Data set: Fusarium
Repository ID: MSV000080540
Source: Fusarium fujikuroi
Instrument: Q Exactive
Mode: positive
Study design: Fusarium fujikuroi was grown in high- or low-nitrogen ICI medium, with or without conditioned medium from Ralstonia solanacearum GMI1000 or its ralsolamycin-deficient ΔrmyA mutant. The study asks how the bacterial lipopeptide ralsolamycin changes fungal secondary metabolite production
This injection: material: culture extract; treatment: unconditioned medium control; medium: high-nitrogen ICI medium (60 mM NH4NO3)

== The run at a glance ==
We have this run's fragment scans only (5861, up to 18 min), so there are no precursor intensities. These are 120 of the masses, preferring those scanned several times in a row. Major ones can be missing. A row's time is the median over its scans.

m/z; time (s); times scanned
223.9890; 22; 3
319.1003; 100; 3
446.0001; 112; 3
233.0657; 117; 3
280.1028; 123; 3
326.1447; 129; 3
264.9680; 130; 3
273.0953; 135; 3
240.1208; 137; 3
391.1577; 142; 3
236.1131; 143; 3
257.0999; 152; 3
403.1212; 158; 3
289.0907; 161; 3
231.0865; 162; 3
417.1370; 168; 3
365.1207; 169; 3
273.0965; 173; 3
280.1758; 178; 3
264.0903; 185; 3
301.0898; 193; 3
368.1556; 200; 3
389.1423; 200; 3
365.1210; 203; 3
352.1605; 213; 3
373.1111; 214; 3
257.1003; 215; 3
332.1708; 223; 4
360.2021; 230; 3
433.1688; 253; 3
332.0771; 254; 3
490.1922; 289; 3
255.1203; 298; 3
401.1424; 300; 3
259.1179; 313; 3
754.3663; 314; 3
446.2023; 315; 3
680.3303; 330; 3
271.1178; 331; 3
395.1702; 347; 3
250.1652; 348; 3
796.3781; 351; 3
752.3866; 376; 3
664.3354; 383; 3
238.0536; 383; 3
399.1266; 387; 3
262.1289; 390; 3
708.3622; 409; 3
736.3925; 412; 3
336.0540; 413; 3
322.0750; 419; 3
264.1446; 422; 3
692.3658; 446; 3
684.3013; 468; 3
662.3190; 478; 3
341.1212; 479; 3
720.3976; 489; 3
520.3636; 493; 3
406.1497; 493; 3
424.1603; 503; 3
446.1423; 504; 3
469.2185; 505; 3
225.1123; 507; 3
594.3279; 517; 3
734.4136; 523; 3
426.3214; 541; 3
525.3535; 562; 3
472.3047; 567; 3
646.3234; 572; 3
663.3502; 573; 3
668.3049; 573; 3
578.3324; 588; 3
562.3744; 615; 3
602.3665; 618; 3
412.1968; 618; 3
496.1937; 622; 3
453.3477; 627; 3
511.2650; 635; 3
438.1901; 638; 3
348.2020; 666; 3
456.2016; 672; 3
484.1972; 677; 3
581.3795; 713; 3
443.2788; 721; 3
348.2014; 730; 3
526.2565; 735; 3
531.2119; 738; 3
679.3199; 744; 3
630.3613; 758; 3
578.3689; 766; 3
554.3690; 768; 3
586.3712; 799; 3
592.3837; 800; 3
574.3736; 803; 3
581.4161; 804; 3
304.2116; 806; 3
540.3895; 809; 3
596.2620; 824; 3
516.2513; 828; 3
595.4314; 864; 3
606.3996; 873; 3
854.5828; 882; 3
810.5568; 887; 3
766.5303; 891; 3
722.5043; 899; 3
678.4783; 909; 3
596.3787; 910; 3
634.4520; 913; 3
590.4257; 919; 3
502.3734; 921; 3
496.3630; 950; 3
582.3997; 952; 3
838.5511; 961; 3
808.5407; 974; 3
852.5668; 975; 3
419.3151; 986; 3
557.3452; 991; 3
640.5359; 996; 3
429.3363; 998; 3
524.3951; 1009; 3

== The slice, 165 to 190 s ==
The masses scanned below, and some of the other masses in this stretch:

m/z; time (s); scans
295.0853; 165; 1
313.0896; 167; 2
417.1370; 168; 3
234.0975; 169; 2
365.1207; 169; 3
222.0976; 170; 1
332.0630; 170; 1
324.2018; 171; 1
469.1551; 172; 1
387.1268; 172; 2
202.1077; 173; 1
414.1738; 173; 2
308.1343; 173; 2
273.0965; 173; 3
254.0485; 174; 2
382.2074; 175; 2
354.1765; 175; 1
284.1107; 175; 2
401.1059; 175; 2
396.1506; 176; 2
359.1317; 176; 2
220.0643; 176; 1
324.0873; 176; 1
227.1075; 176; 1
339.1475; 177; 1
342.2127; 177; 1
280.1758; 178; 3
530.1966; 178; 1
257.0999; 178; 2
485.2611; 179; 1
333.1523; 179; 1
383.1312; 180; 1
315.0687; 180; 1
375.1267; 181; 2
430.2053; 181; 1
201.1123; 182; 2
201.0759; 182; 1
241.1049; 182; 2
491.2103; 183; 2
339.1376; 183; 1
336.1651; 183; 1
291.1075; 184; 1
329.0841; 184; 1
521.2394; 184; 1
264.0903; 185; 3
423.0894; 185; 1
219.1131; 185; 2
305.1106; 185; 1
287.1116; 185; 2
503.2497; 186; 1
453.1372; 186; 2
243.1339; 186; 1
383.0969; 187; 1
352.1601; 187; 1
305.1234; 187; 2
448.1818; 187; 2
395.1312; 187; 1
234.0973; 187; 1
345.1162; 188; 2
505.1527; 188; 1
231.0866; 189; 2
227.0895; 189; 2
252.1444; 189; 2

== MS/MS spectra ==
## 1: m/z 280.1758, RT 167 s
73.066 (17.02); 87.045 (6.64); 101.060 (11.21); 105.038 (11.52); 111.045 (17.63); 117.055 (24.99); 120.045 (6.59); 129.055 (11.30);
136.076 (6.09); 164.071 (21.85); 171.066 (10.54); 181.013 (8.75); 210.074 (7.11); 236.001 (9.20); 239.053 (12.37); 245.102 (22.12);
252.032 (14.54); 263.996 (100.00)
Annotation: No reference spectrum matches. No confident formula. By mass alone: 117.055 C5H9O3+, 101.060 C5H9O2+, 87.045 C4H7O2+, 73.066 C4H9O+.

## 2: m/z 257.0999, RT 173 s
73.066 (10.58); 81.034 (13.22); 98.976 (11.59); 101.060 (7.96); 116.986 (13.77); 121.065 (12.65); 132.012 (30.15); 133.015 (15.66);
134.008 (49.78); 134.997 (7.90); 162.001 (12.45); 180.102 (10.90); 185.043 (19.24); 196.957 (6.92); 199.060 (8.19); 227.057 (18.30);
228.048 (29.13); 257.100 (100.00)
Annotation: Tentative composition C10H18NaO6+. Another ion of the same compound would help confirm this. Some main peaks are unassigned, so the spectrum may be mixed.

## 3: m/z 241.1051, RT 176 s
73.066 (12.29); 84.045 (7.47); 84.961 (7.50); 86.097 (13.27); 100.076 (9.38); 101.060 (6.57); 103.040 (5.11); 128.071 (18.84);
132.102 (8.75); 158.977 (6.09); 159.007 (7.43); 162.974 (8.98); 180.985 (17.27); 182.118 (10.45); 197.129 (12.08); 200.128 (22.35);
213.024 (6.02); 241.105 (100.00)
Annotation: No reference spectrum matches. No confident formula. By mass alone: 132.102 C6H14NO2+, 103.040 C4H7O3+, 101.060 C5H9O2+, 100.076 C5H10NO+, 86.097 C5H12N+, 84.045 C4H6NO+.

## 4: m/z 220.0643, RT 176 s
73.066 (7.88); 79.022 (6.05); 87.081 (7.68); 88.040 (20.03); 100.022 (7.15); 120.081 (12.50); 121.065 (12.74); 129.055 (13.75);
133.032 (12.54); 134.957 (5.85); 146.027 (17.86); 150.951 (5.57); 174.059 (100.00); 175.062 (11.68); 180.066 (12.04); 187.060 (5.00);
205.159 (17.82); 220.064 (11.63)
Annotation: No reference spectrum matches. Candidate ion formulas, none certain: C8H14NO4S+, score 0.77. The first would be C8H13NO4S as [M+H]+. If C8H14NO4S+: fragment formulas: 174.059 C7H12NO2S+, 146.027 C5H8NO2S+, 133.032 C5H9O2S+, 129.055 C6H9O3+, 121.065 C8H9O+, 120.081 C8H10N+, 100.022 C4H6NS+, 88.040 C3H6NO2+, 87.081 C5H11O+, 79.022 C2H7OS+, 73.066 C4H9O+. Mass differences fit CH2O2 to 174.059.

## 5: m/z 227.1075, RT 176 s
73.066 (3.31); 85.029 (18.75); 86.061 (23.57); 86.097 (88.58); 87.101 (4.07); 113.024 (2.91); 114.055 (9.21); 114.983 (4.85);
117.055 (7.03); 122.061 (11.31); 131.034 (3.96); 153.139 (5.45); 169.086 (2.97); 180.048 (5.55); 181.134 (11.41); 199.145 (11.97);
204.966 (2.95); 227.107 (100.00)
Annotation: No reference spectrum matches. No confident formula. By mass alone: 153.139 C9H17N2+, 86.097 C5H12N+.

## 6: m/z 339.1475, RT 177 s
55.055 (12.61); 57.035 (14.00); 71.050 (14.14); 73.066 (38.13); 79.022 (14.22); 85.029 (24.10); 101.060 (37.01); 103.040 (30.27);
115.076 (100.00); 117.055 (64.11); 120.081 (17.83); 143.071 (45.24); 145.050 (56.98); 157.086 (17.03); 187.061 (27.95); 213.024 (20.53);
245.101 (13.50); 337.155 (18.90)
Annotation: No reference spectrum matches. Candidate ion formulas, none certain: C14H27O7S+, score 0.12. By mass alone: 120.081 C8H10N+, 117.055 C5H9O3+, 115.076 C6H11O2+, 103.040 C4H7O3+, 101.060 C5H9O2+, 85.029 C4H5O2+, 73.066 C4H9O+.

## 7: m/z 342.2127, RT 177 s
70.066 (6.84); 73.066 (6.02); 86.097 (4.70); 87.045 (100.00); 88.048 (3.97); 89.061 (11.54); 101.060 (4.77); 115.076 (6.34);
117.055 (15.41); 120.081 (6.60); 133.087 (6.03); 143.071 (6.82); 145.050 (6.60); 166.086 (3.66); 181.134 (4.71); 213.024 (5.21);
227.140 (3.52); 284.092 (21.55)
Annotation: Tentative composition C14H32NO8+. Estimated probability 0.74.
Peak formulas, by exact mass:
  m/z 70.066 C4H8N+
  m/z 73.066 C4H9O+
  m/z 86.097 C5H12N+
  m/z 87.045 C4H7O2+
  m/z 89.061 C4H9O2+
  m/z 101.060 C5H9O2+
  m/z 115.076 C6H11O2+
  m/z 117.055 C5H9O3+
  m/z 120.081 C8H10N+
  m/z 133.087 C6H13O3+
  m/z 145.050 C6H9O4+

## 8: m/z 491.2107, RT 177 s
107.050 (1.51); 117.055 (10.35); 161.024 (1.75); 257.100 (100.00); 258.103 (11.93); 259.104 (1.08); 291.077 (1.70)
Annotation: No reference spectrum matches. Candidate ion formulas, none certain: C27H31N4O3S+, score 0.18. By mass alone: 117.055 C5H9O3+.

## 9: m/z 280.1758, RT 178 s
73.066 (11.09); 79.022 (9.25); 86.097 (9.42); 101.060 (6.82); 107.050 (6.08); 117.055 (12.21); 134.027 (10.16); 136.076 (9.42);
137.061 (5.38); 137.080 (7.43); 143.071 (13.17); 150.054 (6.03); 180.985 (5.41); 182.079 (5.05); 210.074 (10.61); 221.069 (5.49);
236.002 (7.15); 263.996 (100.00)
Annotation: Tentative composition C12H26NO6+. This scan alone may not settle the call. Some main peaks are unassigned, so the spectrum may be mixed.

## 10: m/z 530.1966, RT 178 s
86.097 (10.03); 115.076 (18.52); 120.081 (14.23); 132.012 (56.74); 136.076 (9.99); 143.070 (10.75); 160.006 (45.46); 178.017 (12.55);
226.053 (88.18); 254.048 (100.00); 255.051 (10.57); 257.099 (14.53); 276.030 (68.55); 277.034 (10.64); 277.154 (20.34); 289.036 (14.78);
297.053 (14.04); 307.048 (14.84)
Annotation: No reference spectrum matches. No confident formula. By mass alone: 120.081 C8H10N+, 115.076 C6H11O2+, 86.097 C5H12N+.

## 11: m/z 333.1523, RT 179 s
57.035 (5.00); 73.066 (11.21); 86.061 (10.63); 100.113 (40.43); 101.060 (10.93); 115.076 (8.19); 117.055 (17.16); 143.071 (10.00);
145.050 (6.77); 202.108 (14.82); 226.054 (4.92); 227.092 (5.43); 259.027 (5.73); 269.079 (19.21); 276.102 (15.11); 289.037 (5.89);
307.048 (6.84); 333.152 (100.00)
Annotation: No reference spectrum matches. No confident formula. By mass alone: 117.055 C5H9O3+, 115.076 C6H11O2+, 101.060 C5H9O2+, 100.113 C6H14N+, 86.061 C4H8NO+, 73.066 C4H9O+.

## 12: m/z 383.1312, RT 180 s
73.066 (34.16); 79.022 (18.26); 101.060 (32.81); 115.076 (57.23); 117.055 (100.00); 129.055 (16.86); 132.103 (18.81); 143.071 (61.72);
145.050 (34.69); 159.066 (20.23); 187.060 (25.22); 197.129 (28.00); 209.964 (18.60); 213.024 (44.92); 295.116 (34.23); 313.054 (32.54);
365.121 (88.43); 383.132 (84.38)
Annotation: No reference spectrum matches. No confident formula. By mass alone: 132.103 C6H14NO2+, 129.055 C6H9O3+, 117.055 C5H9O3+, 115.076 C6H11O2+, 101.060 C5H9O2+.

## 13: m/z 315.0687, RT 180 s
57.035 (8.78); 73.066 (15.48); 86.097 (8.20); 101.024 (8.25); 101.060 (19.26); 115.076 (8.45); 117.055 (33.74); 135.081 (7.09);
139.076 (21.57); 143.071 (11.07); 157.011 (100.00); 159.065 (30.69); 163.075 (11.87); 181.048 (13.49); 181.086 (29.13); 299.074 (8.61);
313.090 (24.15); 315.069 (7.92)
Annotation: Tentative composition C11H16NaO9+. Another ion of the same compound would help confirm this. Estimated probability 0.74.
Peak formulas, by exact mass:
  m/z 57.035 C3H5O+
  m/z 73.066 C4H9O+
  m/z 101.024 C4H5O3+
  m/z 101.060 C5H9O2+
  m/z 115.076 C6H11O2+
  m/z 117.055 C5H9O3+
  m/z 135.081 C9H11O+
  m/z 139.076 C8H11O2+
  m/z 157.011 C4H6NaO5+
  m/z 159.065 C7H11O4+
  m/z 163.075 C10H11O2+
  m/z 181.048 C7H10NaO4+
  m/z 315.069 C11H16NaO9+ precursor

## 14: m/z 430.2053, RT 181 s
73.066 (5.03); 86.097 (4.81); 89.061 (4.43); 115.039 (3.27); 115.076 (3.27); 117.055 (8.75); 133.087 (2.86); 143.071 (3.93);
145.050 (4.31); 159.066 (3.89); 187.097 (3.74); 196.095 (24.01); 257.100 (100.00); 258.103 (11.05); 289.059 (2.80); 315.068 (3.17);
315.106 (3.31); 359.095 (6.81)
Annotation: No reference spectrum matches. No confident formula. By mass alone: 117.055 C5H9O3+, 73.066 C4H9O+.

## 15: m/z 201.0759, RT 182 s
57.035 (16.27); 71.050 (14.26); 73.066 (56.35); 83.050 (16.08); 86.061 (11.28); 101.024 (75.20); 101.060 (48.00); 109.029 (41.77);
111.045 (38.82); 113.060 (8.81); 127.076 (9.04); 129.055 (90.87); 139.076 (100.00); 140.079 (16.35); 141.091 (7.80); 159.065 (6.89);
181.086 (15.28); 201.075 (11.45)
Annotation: Tentative composition C9H13O5+. Estimated probability 0.82.
Peak formulas, by exact mass:
  m/z 57.035 C3H5O+
  m/z 71.050 C4H7O+
  m/z 73.066 C4H9O+
  m/z 83.050 C5H7O+
  m/z 101.024 C4H5O3+
  m/z 101.060 C5H9O2+
  m/z 109.029 C6H5O2+
  m/z 111.045 C6H7O2+
  m/z 113.060 C6H9O2+
  m/z 127.076 C7H11O2+
  m/z 129.055 C6H9O3+
  m/z 139.076 C8H11O2+
  m/z 159.065 C7H11O4+
  m/z 201.075 C9H13O5+ precursor

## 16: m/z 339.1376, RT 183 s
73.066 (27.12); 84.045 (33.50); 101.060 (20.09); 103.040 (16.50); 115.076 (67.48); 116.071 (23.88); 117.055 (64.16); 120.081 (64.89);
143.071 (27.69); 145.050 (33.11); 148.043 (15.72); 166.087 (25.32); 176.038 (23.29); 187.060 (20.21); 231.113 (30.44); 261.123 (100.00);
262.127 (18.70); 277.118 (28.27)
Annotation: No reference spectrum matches. Candidate ion formulas, none certain: C16H23N2O4S+, score 0.14. By mass alone: 120.081 C8H10N+, 117.055 C5H9O3+, 116.071 C5H10NO2+, 115.076 C6H11O2+, 103.040 C4H7O3+, 101.060 C5H9O2+, 84.045 C4H6NO+, 73.066 C4H9O+.

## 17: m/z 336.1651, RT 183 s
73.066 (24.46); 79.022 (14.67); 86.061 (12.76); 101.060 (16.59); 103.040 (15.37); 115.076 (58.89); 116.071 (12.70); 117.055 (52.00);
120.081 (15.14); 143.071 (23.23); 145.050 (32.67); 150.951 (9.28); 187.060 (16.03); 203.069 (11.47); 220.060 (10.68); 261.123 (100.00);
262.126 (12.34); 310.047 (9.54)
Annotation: Tentative composition C14H26NO8+. The call may need more than this one scan. Estimated probability 0.65.
Peak formulas, by exact mass:
  m/z 73.066 C4H9O+
  m/z 101.060 C5H9O2+
  m/z 103.040 C4H7O3+
  m/z 115.076 C6H11O2+
  m/z 117.055 C5H9O3+
  m/z 145.050 C6H9O4+
  m/z 187.060 C8H11O5+
  m/z 220.060 C11H10NO4+

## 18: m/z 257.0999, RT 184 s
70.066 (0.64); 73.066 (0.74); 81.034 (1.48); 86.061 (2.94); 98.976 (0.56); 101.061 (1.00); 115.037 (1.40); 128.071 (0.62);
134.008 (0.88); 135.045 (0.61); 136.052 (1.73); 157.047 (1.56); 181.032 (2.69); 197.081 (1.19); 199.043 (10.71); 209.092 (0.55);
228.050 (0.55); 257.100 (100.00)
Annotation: Composition C10H18NaO6+; not identified further. Another ion of the same compound would help confirm this.

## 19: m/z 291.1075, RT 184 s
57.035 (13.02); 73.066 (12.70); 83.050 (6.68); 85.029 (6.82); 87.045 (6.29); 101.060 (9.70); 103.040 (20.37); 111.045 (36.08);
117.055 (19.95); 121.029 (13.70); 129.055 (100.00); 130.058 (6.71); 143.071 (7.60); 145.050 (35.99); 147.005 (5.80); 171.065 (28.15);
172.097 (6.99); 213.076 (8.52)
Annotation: Ion C12H19O8+, likely [M+H]+ of C12H18O8; structure open. Estimated probability 0.87.
Peak formulas, by exact mass:
  m/z 73.066 C4H9O+
  m/z 83.050 C5H7O+
  m/z 85.029 C4H5O2+
  m/z 87.045 C4H7O2+
  m/z 101.060 C5H9O2+
  m/z 103.040 C4H7O3+
  m/z 111.045 C6H7O2+
  m/z 117.055 C5H9O3+
  m/z 121.029 C7H5O2+
  m/z 129.055 C6H9O3+
  m/z 145.050 C6H9O4+
  m/z 171.065 C8H11O4+
  m/z 213.076 C10H13O5+

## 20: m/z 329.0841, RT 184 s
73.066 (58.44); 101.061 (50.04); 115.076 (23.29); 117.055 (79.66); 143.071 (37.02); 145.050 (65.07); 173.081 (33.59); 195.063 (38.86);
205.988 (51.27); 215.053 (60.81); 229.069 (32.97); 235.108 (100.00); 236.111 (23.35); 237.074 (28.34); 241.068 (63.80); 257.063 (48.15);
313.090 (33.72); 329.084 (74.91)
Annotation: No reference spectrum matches. No confident formula. By mass alone: 117.055 C5H9O3+, 115.076 C6H11O2+, 101.061 C5H9O2+.

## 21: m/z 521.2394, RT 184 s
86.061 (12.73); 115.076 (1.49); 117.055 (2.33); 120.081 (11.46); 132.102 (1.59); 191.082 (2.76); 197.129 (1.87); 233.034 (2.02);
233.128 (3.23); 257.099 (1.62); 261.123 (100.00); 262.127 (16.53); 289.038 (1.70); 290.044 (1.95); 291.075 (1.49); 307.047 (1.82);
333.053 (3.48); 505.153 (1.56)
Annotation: Composition C28H33N4O6+; not identified further. Estimated probability 1.00. Likely class: Carboxylic acids and derivatives.
Peak formulas, by exact mass:
  m/z 86.061 C4H8NO+
  m/z 120.081 C8H10N+
  m/z 261.123 C14H17N2O3+

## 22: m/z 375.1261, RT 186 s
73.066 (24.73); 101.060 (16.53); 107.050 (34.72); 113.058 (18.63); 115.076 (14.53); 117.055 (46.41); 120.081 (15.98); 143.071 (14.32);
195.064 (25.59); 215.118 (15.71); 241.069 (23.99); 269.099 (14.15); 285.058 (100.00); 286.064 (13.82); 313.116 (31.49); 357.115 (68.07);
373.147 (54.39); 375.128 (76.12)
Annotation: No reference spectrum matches. No confident formula. Mass differences fit C6H12O6 to 195.064. By mass alone: 120.081 C8H10N+, 117.055 C5H9O3+, 115.076 C6H11O2+, 107.050 C7H7O+, 101.060 C5H9O2+.

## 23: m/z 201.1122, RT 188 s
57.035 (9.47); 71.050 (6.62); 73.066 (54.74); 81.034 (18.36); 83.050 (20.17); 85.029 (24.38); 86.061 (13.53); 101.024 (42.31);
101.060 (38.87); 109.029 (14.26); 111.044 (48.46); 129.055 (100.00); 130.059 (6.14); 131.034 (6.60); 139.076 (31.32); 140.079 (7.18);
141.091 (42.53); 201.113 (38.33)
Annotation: Composition C10H17O4+; not identified further. Estimated probability 0.97.
Peak formulas, by exact mass:
  m/z 57.035 C3H5O+
  m/z 71.050 C4H7O+
  m/z 73.066 C4H9O+
  m/z 81.034 C5H5O+
  m/z 83.050 C5H7O+
  m/z 85.029 C4H5O2+
  m/z 101.024 C4H5O3+
  m/z 101.060 C5H9O2+
  m/z 109.029 C6H5O2+
  m/z 111.044 C6H7O2+
  m/z 129.055 C6H9O3+
  m/z 131.034 C5H7O4+
  m/z 139.076 C8H11O2+
  m/z 141.091 C8H13O2+

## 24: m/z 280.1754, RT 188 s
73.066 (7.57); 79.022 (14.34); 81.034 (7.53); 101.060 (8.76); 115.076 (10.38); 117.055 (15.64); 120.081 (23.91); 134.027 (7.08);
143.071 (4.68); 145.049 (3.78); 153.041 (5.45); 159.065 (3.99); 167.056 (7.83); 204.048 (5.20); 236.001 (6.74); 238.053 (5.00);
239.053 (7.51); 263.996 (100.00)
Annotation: Tentative composition C12H26NO6+. Some main peaks are unassigned, so the spectrum may be mixed.

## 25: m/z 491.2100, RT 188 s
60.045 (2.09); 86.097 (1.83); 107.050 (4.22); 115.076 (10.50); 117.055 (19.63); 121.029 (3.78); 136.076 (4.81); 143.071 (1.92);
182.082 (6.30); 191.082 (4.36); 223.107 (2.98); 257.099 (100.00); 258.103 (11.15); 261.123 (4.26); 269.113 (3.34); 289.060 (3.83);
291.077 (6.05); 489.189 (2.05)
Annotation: Tentative composition C20H36NaO12+. Another ion of the same compound would help confirm this. Estimated probability 0.65.
Peak formulas, by exact mass:
  m/z 107.050 C7H7O+
  m/z 115.076 C6H11O2+
  m/z 117.055 C5H9O3+
  m/z 257.099 C10H18NaO6+

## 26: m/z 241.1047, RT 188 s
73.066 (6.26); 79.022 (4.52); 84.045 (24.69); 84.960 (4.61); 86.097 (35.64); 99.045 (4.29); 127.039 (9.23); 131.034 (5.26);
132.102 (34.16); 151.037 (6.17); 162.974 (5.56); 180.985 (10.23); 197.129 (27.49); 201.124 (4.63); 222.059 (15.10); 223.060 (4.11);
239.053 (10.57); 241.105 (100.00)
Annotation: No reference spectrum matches. No confident formula. By mass alone: 132.102 C6H14NO2+, 99.045 C5H7O2+.

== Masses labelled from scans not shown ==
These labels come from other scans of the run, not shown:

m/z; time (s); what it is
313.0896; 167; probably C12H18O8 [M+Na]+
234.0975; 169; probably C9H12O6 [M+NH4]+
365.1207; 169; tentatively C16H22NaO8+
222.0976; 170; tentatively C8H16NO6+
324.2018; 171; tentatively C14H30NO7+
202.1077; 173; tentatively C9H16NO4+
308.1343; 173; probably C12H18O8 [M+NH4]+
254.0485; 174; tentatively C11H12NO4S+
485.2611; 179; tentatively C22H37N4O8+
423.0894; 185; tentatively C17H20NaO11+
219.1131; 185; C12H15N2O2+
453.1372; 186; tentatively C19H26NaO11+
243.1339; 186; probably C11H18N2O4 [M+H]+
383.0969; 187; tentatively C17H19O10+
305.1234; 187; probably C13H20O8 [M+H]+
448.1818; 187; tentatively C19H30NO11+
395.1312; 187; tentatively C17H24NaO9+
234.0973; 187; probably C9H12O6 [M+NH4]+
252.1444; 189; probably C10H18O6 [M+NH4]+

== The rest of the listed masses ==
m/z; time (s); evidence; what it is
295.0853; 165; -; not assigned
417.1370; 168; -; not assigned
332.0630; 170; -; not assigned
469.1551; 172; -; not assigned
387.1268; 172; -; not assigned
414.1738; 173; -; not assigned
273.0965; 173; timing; probably [M+H-H2O]+ of the molecule that gives 308.1343 (C12H18O8)
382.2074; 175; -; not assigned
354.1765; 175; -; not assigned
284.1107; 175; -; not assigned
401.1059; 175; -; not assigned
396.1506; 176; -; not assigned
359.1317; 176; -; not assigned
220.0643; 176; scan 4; not assigned
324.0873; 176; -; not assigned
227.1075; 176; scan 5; not assigned
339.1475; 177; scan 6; not assigned
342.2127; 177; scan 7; tentatively C14H32NO8+
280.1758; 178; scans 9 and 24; tentatively C12H26NO6+ (the spectrum may be mixed)
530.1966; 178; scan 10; not assigned
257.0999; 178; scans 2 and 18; tentatively C10H18NaO6+ (the spectrum may be mixed)
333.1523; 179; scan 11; not assigned
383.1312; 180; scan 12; not assigned
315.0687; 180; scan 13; tentatively C11H16NaO9+
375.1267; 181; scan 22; not assigned
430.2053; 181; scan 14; not assigned
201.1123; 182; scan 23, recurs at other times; C10H17O4+ (perhaps background, or a peak's tail)
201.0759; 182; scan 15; tentatively C9H13O5+
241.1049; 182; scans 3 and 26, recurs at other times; not assigned (perhaps background, or a peak's tail)
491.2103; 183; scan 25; tentatively C20H36NaO12+
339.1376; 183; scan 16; not assigned
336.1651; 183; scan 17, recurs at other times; tentatively C14H26NO8+ (perhaps background, or a peak's tail)
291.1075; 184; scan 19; probably C12H18O8 [M+H]+
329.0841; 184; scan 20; not assigned
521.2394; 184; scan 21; C28H33N4O6+
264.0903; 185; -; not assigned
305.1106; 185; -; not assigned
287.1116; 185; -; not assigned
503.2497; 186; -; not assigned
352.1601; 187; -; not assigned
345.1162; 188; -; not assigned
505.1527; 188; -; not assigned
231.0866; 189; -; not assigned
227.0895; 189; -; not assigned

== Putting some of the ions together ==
- At 173 s, 2 masses probably come from one molecule, C12H18O8: 308.1343 [M+NH4]+ and 273.0965 [M+H-H2O]+.